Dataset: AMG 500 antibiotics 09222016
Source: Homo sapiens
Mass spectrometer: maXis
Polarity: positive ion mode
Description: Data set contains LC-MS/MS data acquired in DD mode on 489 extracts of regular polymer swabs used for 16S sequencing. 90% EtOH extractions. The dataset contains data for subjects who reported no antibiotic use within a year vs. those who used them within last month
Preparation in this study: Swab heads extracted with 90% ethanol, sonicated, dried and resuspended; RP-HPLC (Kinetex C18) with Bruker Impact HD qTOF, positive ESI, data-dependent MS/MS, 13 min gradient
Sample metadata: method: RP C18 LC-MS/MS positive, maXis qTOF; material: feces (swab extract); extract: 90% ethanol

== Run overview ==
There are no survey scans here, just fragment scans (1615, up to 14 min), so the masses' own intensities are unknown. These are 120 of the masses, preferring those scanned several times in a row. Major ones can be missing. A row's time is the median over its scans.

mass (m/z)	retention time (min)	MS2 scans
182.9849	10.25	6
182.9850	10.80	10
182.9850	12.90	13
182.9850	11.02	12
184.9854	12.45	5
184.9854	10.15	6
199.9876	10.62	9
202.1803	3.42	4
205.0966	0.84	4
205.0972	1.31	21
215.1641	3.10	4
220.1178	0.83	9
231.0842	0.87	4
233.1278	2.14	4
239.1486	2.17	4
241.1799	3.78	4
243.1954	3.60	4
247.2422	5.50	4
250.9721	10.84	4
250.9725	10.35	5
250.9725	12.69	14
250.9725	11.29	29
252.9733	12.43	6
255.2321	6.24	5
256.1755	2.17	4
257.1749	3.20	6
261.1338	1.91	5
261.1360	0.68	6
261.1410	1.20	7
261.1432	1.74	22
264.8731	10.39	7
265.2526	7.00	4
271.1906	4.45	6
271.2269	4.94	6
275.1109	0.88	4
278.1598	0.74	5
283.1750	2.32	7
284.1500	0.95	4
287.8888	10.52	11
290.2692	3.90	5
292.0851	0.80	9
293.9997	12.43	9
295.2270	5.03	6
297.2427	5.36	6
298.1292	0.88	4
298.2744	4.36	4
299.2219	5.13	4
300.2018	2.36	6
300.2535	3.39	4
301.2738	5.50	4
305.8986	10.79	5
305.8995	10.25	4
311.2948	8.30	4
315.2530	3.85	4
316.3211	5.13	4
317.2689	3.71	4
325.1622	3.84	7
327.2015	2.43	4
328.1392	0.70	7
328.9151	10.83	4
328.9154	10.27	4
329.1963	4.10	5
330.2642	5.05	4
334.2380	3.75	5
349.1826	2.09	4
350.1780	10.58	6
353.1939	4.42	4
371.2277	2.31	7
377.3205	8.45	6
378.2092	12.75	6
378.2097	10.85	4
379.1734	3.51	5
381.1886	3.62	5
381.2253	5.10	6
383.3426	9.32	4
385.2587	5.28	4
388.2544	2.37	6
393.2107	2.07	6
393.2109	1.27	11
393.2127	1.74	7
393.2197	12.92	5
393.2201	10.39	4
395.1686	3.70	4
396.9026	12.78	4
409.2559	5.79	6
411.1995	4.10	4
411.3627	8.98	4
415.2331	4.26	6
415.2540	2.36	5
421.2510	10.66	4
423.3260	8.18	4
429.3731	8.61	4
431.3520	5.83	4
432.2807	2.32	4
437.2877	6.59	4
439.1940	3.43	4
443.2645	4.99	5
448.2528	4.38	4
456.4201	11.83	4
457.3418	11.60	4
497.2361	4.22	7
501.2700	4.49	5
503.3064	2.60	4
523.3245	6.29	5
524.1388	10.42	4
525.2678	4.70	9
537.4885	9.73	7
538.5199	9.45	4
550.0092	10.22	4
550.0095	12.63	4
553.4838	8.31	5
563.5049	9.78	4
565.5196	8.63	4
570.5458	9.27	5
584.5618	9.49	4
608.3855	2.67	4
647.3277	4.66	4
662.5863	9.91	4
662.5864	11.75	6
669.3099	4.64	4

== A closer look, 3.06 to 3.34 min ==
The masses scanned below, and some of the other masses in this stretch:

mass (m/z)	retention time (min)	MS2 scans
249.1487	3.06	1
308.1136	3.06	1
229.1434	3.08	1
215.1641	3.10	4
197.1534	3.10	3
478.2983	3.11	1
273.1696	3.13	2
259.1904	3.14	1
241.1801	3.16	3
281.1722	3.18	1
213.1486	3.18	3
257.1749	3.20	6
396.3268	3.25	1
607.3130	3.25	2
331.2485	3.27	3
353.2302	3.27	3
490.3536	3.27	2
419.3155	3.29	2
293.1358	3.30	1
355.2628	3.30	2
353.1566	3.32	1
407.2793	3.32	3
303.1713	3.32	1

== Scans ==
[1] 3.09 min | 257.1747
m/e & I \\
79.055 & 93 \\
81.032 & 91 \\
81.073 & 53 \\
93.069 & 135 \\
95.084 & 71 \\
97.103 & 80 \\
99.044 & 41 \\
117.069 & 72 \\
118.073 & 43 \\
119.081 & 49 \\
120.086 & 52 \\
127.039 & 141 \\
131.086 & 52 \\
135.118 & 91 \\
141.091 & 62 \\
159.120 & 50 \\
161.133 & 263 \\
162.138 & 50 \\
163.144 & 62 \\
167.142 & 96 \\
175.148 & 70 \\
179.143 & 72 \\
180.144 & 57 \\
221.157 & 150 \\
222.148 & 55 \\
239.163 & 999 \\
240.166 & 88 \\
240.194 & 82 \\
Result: Likely formula C14H24O4 ([M+H]+, ion C14H25O4+).
Fragment ions: m/z 93.069 C7H9+; m/z 99.044 C5H7O2+; m/z 117.069 C9H9+; m/z 127.039 C6H7O3+; m/z 131.086 C10H11+; m/z 141.091 C8H13O2+; m/z 167.142 C11H19O+ (loss of C3H6O3); m/z 175.148 C13H19+; m/z 179.143 C12H19O+ (loss of C2H6O3); m/z 239.163 C14H23O3+ (loss of H2O)
Chance of each structure for C14H24O4 [M+H]+: COC1OC2(C)CCC3CC(C)(C)CCC31OO2: 15%; CCC1CCC23OOC(C)(CCC2C1)OC3OC: 13%; LMA-P1, CC1CCCCC2C(O)CCC(O)C2CC(=O)O1: 5%; none of these: 67%

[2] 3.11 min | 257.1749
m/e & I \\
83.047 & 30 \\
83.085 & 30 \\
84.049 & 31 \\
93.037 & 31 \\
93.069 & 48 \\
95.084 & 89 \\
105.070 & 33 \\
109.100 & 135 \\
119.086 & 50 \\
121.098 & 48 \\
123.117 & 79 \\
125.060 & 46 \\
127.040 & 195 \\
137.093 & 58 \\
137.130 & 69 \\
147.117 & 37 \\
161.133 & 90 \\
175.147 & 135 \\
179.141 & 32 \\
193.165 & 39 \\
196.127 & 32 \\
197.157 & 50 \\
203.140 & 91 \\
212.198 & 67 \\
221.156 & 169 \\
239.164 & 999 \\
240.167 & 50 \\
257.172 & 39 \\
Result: Likely formula C14H24O4 ([M+H]+, ion C14H25O4+).
Fragment ions: m/z 93.069 C7H9+; m/z 95.084 C7H11+; m/z 109.100 C8H13+; m/z 119.086 C9H11+; m/z 123.117 C9H15+; m/z 125.060 C7H9O2+; m/z 175.147 C13H19+; m/z 239.164 C14H23O3+ (loss of H2O); m/z 257.172 C14H25O4+ (precursor)

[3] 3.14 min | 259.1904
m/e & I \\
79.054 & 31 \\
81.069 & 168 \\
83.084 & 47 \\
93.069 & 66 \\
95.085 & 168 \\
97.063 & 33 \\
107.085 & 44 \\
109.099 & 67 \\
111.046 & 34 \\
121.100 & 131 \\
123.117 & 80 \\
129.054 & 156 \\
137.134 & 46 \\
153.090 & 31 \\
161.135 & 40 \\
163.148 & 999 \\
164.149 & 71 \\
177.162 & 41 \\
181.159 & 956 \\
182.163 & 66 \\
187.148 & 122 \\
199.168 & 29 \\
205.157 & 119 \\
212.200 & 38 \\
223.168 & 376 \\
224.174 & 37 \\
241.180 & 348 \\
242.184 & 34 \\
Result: Likely formula C14H26O4 ([M+H]+, ion C14H27O4+).
Fragment ions: m/z 81.069 C6H9+; m/z 93.069 C7H9+; m/z 95.085 C7H11+; m/z 107.085 C8H11+; m/z 121.100 C9H13+; m/z 123.117 C9H15+; m/z 129.054 C6H9O3+; m/z 163.148 C12H19+; m/z 181.159 C12H21O+ (loss of C2H6O3); m/z 187.148 C14H19+; m/z 205.157 C14H21O+ (loss of 3 H2O); m/z 223.168 C14H23O2+ (loss of 2 H2O); m/z 241.180 C14H25O3+ (loss of H2O)

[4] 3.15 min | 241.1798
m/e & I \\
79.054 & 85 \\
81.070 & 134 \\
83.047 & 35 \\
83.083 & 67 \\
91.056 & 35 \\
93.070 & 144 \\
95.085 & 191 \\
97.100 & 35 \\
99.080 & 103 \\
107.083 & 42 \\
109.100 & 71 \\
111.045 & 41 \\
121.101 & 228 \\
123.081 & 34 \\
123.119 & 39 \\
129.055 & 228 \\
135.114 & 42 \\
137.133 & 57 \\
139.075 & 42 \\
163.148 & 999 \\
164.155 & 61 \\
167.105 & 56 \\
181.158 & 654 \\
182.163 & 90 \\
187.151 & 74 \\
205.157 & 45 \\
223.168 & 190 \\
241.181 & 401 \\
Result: Appears at about the same time as scan 3, and the two masses fit one molecule, C14H26O4, as [M+H]+ there and [M+H-H2O]+ here. That would make the ion C14H25O3+.
Fragment ions: m/z 79.054 C6H7+; m/z 81.070 C6H9+; m/z 93.070 C7H9+; m/z 95.085 C7H11+; m/z 97.100 C7H13+; m/z 99.080 C6H11O+; m/z 109.100 C8H13+; m/z 121.101 C9H13+; m/z 123.081 C8H11O+; m/z 137.133 C10H17+; m/z 139.075 C8H11O2+; m/z 163.148 C12H19+ (loss of C2H6O3); m/z 181.158 C12H21O+ (loss of C2H4O2); m/z 223.168 C14H23O2+ (loss of H2O); m/z 241.181 C14H25O3+ (precursor)

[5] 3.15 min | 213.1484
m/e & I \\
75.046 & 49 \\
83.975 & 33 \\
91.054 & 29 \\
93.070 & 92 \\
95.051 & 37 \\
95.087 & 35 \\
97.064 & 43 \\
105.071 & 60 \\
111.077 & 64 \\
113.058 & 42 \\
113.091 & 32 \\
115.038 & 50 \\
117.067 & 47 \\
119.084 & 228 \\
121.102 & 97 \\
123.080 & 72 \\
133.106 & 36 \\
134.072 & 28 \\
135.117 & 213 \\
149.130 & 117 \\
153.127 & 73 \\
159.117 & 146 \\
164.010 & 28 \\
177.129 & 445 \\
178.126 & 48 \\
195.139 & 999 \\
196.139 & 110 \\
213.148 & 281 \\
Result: Likely formula C12H20O3 ([M+H]+, ion C12H21O3+).

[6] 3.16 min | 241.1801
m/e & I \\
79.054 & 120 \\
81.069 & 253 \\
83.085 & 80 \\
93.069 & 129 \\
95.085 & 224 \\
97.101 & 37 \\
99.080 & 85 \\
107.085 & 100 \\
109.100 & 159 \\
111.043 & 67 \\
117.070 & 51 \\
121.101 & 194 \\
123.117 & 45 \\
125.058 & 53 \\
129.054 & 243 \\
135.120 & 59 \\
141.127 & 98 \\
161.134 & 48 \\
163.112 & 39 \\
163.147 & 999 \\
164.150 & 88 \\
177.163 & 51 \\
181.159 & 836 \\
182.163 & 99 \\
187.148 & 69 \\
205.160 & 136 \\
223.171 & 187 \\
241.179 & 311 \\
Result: Appears at about the same time as scan 3, and together they fit one molecule, C14H26O4, as [M+H]+ there and [M+H-H2O]+ here. That would make the ion C14H25O3+.
Fragment ions: m/z 79.054 C6H7+; m/z 83.085 C6H11+; m/z 93.069 C7H9+; m/z 95.085 C7H11+; m/z 99.080 C6H11O+; m/z 107.085 C8H11+; m/z 109.100 C8H13+; m/z 111.043 C6H7O2+; m/z 117.070 C9H9+; m/z 121.101 C9H13+; m/z 123.117 C9H15+; m/z 129.054 C6H9O3+; m/z 141.127 C9H17O+; m/z 163.147 C12H19+ (loss of C2H6O3); m/z 177.163 C13H21+ (loss of CH2O2 + H2O); m/z 181.159 C12H21O+ (loss of C2H4O2); m/z 187.148 C14H19+ (loss of 3 H2O); m/z 241.179 C14H25O3+ (precursor)

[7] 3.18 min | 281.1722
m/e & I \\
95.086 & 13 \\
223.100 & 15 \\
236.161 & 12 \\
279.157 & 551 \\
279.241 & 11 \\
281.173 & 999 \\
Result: Elutes with scan 3, and the two masses fit one molecule, C14H26O4, as [M+H]+ there and [M+Na]+ here. That would make the ion C14H26NaO4+.

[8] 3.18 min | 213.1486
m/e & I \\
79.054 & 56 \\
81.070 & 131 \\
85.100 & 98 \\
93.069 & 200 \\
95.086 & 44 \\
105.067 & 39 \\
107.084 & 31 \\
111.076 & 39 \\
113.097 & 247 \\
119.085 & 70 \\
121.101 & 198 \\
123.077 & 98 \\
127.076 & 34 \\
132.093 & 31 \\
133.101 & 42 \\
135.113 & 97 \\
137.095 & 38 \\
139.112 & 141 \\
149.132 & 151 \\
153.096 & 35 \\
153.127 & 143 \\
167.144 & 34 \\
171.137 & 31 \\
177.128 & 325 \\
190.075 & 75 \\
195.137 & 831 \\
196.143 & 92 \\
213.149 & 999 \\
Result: The ion is C12H21O3+.
Fragment ions: m/z 79.054 C6H7+; m/z 81.070 C6H9+; m/z 85.100 C6H13+; m/z 93.069 C7H9+; m/z 95.086 C7H11+; m/z 119.085 C9H11+; m/z 121.101 C9H13+ (loss of C3H8O3); m/z 127.076 C7H11O2+ (loss of C5H10O); m/z 133.101 C10H13+; m/z 137.095 C9H13O+ (loss of C3H8O2); m/z 139.112 C9H15O+ (loss of C3H6O2); m/z 149.132 C11H17+ (loss of CH2O2 + H2O); m/z 153.127 C10H17O+ (loss of C2H4O2); m/z 195.137 C12H19O2+ (loss of H2O); m/z 213.149 C12H21O3+ (precursor)

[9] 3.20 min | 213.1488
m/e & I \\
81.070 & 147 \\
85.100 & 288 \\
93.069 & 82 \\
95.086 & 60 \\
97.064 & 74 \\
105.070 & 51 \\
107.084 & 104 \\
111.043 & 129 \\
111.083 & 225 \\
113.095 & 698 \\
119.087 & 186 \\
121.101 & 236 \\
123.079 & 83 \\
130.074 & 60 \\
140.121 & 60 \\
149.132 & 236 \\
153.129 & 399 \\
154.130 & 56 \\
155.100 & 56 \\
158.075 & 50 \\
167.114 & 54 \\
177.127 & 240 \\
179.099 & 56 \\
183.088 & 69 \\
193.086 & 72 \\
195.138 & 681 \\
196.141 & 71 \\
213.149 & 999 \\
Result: The ion is C12H21O3+.
Fragment ions: m/z 81.070 C6H9+; m/z 85.100 C6H13+; m/z 93.069 C7H9+; m/z 95.086 C7H11+; m/z 97.064 C6H9O+; m/z 105.070 C8H9+; m/z 111.043 C6H7O2+; m/z 113.095 C7H13O+; m/z 121.101 C9H13+ (loss of C3H8O3); m/z 149.132 C11H17+ (loss of CH2O2 + H2O); m/z 177.127 C12H17O+ (loss of 2 H2O); m/z 195.138 C12H19O2+ (loss of H2O); m/z 213.149 C12H21O3+ (precursor)

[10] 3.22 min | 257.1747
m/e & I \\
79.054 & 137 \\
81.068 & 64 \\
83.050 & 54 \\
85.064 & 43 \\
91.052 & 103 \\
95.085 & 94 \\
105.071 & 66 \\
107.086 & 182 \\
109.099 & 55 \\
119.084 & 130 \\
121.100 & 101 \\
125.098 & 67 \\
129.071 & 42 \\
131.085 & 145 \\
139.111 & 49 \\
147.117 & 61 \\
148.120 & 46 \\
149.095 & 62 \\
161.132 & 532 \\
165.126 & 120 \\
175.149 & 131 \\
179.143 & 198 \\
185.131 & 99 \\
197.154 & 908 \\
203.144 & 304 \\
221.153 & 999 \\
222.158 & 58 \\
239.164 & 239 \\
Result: Likely formula C14H24O4 ([M+H]+, ion C14H25O4+).
Fragment ions: m/z 79.054 C6H7+; m/z 85.064 C5H9O+; m/z 95.085 C7H11+; m/z 107.086 C8H11+; m/z 131.085 C10H11+; m/z 139.111 C9H15O+; m/z 147.117 C11H15+; m/z 161.132 C12H17+; m/z 165.126 C11H17O+ (loss of C3H8O3); m/z 179.143 C12H19O+ (loss of C2H6O3); m/z 185.131 C14H17+; m/z 197.154 C12H21O2+ (loss of C2H4O2); m/z 221.153 C14H21O2+ (loss of 2 H2O); m/z 239.164 C14H23O3+ (loss of H2O)

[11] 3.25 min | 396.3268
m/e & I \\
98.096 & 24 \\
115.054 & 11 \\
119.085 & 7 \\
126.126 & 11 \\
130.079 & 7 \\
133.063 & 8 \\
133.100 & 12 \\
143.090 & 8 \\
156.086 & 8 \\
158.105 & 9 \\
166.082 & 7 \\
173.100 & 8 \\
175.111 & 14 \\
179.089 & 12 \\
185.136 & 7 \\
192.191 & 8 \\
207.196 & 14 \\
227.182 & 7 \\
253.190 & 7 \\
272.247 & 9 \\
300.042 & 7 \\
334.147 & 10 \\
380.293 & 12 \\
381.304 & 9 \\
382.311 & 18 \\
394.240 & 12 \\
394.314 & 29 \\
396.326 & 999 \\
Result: Low-mass fragments fit 119.085 C9H11+, 115.054 C9H7+, 98.096 C6H12N+.

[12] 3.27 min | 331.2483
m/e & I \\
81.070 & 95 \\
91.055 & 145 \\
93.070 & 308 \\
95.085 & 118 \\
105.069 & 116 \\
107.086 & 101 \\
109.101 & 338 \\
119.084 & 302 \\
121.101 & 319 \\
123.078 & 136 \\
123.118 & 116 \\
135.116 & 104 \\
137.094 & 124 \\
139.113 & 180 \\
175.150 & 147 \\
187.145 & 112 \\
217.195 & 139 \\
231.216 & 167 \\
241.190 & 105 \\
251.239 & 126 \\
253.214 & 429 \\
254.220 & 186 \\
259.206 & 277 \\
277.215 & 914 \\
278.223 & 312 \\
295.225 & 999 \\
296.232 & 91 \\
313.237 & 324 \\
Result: The ion is C18H35O5+.
Fragment ions: m/z 81.070 C6H9+; m/z 91.055 C7H7+; m/z 93.070 C7H9+; m/z 95.085 C7H11+; m/z 105.069 C8H9+; m/z 109.101 C8H13+; m/z 121.101 C9H13+; m/z 135.116 C10H15+; m/z 217.195 C16H25+; m/z 277.215 C18H29O2+ (loss of 3 H2O); m/z 278.223 C18H30O2+•; m/z 295.225 C18H31O3+ (loss of 2 H2O); m/z 313.237 C18H33O4+ (loss of H2O)

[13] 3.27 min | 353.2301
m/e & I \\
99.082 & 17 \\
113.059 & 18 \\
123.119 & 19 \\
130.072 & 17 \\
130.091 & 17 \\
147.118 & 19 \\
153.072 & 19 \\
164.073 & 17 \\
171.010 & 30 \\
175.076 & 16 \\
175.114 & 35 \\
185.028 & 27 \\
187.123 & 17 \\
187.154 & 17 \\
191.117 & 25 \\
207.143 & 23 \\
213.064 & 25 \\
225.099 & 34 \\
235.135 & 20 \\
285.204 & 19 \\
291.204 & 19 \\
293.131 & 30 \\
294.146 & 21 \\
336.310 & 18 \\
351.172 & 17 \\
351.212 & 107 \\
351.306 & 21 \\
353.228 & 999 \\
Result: Low-mass fragments fit 113.059 C6H9O2+.

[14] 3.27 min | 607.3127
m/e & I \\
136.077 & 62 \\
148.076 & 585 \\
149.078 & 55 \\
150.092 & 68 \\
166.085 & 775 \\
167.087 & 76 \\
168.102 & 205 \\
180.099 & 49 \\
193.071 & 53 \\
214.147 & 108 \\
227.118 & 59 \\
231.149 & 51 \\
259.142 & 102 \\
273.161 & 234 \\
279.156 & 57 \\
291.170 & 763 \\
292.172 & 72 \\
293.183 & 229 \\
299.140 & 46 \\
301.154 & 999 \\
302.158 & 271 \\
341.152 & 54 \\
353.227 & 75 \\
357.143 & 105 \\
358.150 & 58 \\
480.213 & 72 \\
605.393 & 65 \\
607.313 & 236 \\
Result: Likely formula C33H42N4O7 ([M+H]+, ion C33H43N4O7+). Class: Tetrapyrroles and derivatives.
Fragment ions: m/z 148.076 C9H10NO+; m/z 166.085 C9H12NO2+; m/z 168.102 C9H14NO2+; m/z 227.118 C14H15N2O+; m/z 231.149 C14H19N2O+; m/z 291.170 C16H23N2O3+; m/z 301.154 C17H21N2O3+; m/z 341.152 C24H21O2+; m/z 353.227 C15H33N2O7+; m/z 357.143 C19H21N2O5+

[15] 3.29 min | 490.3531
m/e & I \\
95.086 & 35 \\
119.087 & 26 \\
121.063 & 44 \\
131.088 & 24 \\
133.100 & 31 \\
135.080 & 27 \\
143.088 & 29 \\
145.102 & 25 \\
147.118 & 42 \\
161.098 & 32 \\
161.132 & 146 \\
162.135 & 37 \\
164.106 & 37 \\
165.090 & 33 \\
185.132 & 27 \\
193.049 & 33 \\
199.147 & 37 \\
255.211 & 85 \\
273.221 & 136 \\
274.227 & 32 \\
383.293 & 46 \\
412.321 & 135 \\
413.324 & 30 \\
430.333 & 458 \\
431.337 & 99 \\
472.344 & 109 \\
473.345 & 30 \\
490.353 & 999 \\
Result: The ion is C29H48NO5+.

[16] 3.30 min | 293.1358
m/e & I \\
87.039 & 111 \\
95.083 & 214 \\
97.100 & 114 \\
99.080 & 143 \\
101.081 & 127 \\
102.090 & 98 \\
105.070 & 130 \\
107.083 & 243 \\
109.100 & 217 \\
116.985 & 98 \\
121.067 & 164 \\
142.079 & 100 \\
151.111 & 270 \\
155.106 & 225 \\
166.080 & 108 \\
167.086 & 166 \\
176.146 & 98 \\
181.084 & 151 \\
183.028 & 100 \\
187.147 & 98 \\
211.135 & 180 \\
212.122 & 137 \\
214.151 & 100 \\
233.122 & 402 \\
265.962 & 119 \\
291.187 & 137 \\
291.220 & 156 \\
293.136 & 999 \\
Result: Best ion formula, uncertain: C14H22NaO5+. This scan alone may not settle the call.

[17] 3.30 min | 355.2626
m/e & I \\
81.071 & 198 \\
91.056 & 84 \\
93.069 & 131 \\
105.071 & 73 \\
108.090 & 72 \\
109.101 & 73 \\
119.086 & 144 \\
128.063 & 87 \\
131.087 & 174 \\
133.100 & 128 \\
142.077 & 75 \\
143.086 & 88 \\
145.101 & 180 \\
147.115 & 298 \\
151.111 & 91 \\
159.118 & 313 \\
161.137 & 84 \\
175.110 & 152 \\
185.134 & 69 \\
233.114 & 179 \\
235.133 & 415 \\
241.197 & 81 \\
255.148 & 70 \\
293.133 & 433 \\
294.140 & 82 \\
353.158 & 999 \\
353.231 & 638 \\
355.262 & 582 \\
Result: The ion is C24H35O2+. This scan alone may not settle the call. Some main peaks are unassigned, so the spectrum may be mixed.

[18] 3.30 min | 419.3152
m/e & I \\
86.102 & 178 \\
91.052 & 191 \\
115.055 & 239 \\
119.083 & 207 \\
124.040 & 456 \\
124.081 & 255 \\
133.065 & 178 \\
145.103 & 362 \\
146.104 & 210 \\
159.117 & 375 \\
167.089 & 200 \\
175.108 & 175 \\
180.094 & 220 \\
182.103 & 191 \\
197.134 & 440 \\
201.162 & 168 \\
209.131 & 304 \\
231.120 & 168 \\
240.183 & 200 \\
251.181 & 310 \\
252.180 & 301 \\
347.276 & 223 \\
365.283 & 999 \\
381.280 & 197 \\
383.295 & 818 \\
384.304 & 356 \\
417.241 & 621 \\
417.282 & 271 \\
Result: Best ion formula, uncertain: C26H43O4+. Some main peaks are unassigned, so the spectrum may be mixed.

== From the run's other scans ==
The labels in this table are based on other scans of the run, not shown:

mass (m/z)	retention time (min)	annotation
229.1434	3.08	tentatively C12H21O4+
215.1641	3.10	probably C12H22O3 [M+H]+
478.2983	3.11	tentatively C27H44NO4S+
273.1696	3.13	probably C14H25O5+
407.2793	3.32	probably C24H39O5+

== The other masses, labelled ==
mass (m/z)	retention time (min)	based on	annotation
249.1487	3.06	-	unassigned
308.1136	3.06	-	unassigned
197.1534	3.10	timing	probably [M+H-H2O]+ of the molecule that gives 215.1641 (C12H22O3)
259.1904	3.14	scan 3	probably C14H26O4 [M+H]+
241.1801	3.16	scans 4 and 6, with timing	probably [M+H-H2O]+ of the molecule that gives 259.1904 (C14H26O4)
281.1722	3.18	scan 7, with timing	probably [M+Na]+ of the molecule that gives 259.1904 (C14H26O4)
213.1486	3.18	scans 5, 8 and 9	probably C12H20O3 [M+H]+
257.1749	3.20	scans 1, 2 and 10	probably C14H24O4 [M+H]+
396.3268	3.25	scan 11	unassigned
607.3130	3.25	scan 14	probably C33H42N4O7 [M+H]+
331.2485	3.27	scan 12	C18H35O5+
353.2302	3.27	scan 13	unassigned
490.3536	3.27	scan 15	probably C29H48NO5+
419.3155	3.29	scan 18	tentatively C26H43O4+ (the spectrum may be mixed)
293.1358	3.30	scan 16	tentatively C14H22NaO5+
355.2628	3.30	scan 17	probably C24H35O2+ (the spectrum may be mixed)
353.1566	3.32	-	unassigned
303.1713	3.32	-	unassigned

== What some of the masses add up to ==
- At 3.10 min, 2 masses probably come from one molecule, C12H22O3: 215.1641 [M+H]+ and 197.1534 [M+H-H2O]+.
- At 3.14 min, 3 masses probably come from one molecule, C14H26O4: 259.1904 [M+H]+, 281.1722 [M+Na]+ and 241.1801 [M+H-H2O]+.